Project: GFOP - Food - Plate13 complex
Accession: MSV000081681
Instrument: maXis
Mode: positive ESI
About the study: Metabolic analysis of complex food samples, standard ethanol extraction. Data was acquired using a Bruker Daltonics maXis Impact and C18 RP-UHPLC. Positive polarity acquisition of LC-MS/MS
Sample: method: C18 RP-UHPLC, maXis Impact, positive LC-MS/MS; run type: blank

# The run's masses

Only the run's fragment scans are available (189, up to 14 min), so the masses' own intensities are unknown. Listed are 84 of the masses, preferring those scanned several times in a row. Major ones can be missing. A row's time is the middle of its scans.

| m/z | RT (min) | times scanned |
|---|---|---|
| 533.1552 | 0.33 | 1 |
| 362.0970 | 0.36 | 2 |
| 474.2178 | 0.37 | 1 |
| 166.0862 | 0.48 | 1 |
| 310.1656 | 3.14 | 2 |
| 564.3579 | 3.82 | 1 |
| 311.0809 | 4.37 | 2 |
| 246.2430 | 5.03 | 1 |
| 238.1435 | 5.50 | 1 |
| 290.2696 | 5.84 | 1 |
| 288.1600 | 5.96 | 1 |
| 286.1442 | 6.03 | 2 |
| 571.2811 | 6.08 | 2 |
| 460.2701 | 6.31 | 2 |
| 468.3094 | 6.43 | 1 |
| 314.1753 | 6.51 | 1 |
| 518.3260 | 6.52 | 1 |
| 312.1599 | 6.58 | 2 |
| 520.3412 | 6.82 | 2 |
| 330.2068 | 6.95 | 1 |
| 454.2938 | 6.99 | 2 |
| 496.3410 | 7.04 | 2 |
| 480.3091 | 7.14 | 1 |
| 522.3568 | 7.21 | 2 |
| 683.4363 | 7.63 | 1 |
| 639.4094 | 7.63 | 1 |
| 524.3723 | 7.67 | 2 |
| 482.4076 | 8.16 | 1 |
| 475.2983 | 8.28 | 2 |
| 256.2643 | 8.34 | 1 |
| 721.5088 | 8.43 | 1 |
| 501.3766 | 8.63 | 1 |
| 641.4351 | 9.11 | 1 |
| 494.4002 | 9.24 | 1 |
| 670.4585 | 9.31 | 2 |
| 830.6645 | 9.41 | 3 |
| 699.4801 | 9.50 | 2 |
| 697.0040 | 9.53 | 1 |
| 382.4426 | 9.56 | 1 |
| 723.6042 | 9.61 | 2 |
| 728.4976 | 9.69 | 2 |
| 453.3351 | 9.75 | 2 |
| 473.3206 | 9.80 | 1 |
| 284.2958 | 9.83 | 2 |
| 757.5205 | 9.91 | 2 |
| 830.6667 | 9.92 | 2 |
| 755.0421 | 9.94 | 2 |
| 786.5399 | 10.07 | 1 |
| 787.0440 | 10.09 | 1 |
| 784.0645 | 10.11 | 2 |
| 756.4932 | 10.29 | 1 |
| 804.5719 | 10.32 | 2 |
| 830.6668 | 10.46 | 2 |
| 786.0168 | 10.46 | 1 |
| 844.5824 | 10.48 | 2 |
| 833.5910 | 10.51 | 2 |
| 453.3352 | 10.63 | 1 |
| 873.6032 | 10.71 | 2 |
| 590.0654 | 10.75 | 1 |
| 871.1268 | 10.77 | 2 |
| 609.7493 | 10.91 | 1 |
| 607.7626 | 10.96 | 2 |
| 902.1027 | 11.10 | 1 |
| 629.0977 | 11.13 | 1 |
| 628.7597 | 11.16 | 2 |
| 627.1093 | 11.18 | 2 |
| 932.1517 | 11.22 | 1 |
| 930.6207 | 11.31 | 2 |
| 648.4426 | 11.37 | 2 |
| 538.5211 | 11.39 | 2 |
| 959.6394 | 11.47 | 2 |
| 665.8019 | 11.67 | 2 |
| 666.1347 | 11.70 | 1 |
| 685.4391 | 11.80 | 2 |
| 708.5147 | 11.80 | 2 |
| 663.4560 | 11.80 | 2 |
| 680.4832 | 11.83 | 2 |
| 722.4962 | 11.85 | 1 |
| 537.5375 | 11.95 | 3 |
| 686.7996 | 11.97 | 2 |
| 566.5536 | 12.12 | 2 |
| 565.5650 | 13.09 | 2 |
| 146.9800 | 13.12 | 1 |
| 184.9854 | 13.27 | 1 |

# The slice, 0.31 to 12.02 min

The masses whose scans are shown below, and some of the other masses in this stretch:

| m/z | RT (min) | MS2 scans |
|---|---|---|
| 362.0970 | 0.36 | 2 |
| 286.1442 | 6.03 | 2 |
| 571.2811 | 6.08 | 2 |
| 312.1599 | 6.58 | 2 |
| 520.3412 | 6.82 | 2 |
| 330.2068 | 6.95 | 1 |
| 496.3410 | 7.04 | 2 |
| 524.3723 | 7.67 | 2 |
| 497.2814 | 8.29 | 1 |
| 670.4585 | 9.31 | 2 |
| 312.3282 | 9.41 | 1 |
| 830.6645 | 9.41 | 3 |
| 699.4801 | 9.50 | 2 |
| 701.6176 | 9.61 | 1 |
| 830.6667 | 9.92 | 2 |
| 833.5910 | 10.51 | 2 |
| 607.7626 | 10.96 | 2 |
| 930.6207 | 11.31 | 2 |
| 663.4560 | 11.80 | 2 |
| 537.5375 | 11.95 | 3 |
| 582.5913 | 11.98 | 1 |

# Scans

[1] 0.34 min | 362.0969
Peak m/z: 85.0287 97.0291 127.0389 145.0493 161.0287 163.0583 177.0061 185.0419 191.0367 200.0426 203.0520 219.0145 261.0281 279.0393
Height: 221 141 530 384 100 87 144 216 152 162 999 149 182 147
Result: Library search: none. Formula: undetermined. Losses from the precursor: C6H10O5 to 200.0426. Small ions: 97.0291 C5H5O2+, 85.0287 C4H5O2+.

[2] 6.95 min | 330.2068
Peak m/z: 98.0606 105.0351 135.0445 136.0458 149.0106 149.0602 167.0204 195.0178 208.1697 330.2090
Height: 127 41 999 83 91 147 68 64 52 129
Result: Tentatively Piperamide-C9:1, O=C(CCCCCCC=Cc1ccc2c(c1)OCO2)N1CCCC1 (C20H27NO3, [M+H]+). Estimated probability 0.62. Likely class: Benzodioxoles.
Peak formulas, by exact mass: 98.0606 C5H8NO+ | 135.0445 C8H7O2+ | 149.0602 C9H9O2+ | 208.1697 C13H22NO+ | 330.2090 C20H28NO3+ precursor
Candidates for C20H27NO3 [M+H]+, with the chance of each: Piperamide-C9:1, O=C(CCCCCCC=Cc1ccc2c(c1)OCO2)N1CCCC1 (0.62) | none of these (0.38)

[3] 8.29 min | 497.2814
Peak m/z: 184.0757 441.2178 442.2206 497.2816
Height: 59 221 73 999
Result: Tentatively bis(2,4-ditert-butylphenyl) hydrogen phosphate, CC(C)(C)c1ccc(OP(=O)(O)Oc2ccc(C(C)(C)C)cc2C(C)(C)C)c(C(C)(C)C)c1 (C28H43O4P, [M+Na]+). Estimated probability 0.51. Likely class: Organic phosphoric acids and derivatives. Another ion of the same compound would help confirm this.
Peak formulas, by exact mass: 441.2178 C24H35NaO4P+ loss of C4H8 | 497.2816 C28H43NaO4P+ precursor

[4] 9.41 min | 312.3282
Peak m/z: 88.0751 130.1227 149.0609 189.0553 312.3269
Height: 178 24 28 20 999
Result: Best ion formula, uncertain: C20H42NO+. Estimated probability 0.65.
Peak formulas, by exact mass: 88.0751 C4H10NO+ | 130.1227 C7H16NO+ | 312.3269 C20H42NO+ precursor
Candidates for C20H41NO [M+H]+, with the chance of each: 4-hexadecylmorpholine, CCCCCCCCCCCCCCCCN1CCOCC1 (0.06) | N-hexadecyl-2-methylpropanamide, CCCCCCCCCCCCCCCCNC(=O)C(C)C (0.04) | none of these (0.90)

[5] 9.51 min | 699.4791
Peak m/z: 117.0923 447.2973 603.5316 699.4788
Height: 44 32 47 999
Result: Best ion formula, uncertain: C39H70O8P+. What was isolated is the M+2 isotope of that ion.

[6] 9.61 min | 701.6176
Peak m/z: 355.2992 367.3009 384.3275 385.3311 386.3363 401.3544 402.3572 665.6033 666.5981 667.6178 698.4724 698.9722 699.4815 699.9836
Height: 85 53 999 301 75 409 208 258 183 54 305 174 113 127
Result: Best ion formula, uncertain: C44H81N2O4+. Estimated probability 0.67. Likely class: Fatty Acyls.
Peak formulas, by exact mass: 355.2992 C25H39O+ | 367.3009 C26H39O+ | 384.3275 C26H42NO+ | 401.3544 C26H45N2O+ | 402.3572 C23H48NO4+
Candidates for C44H80N2O4 [M+H]+, with the chance of each: CCCCCCC(O)CCCCCCCCCCC(=O)NCc1cccc(CNC(=O)CCCCCCCCCCC(O)CCCCCC)c1 (0.28) | CCCCCCC(O)CCCCCCCCCCC(=O)NCc1ccc(CNC(=O)CCCCCCCCCCC(O)CCCCCC)cc1 (0.17) | CCCCCCCC(O)CCCCCCCCCC(=O)NCc1cccc(CNC(=O)CCCCCCCCCC(O)CCCCCCC)c1 (0.03) | none of these (0.52)

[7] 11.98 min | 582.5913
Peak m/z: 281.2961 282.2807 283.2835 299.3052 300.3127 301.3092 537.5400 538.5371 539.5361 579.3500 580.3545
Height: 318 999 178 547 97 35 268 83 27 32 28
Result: [M+NH4]+ of C36H72N2O2; probably N-[2-(hexadecanoylamino)ethyl]octadecanamide, CCCCCCCCCCCCCCCCCC(=O)NCCNC(=O)CCCCCCCCCCCCCCC or a near isomer. Estimated probability 0.71.
Peak formulas, by exact mass: 281.2961 C18H37N2+ | 282.2807 C18H36NO+ | 299.3052 C18H39N2O+

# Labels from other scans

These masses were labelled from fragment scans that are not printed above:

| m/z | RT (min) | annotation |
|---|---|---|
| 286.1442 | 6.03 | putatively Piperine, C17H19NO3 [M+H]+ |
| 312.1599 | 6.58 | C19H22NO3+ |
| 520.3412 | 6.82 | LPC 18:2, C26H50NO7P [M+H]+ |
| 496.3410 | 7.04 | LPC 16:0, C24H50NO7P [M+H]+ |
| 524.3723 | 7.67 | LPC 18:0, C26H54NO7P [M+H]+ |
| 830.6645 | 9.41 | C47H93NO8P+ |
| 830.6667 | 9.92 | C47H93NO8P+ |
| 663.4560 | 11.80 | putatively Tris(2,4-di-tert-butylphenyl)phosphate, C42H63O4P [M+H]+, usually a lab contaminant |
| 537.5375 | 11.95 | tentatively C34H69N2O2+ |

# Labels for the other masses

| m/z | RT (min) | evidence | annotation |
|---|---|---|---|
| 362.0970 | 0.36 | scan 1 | unlabelled |
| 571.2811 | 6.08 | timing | probably [2M+H]+ of the molecule that gives 286.1442 (putatively Piperine) |
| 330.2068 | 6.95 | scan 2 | tentatively Piperamide-C9:1, C20H27NO3 [M+H]+ |
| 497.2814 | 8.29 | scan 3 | tentatively bis(2,4-ditert-butylphenyl) hydrogen phosphate, C28H43O4P [M+Na]+, usually a lab contaminant |
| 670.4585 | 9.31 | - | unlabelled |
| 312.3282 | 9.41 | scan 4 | tentatively C20H42NO+ |
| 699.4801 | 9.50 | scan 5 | perhaps an isotope peak of C39H70O8P+ |
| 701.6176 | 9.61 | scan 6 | tentatively C44H81N2O4+ |
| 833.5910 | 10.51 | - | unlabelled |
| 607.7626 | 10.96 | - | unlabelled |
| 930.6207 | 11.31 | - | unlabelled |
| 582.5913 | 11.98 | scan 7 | likely N-[2-(hexadecanoylamino)ethyl]octadecanamide or an isomer, C36H72N2O2 [M+NH4]+, usually a lab contaminant |

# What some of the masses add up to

- At 6.03 min, 2 masses probably come from one molecule, putatively Piperine (C17H19NO3): 286.1442 [M+H]+ and 571.2811 [2M+H]+.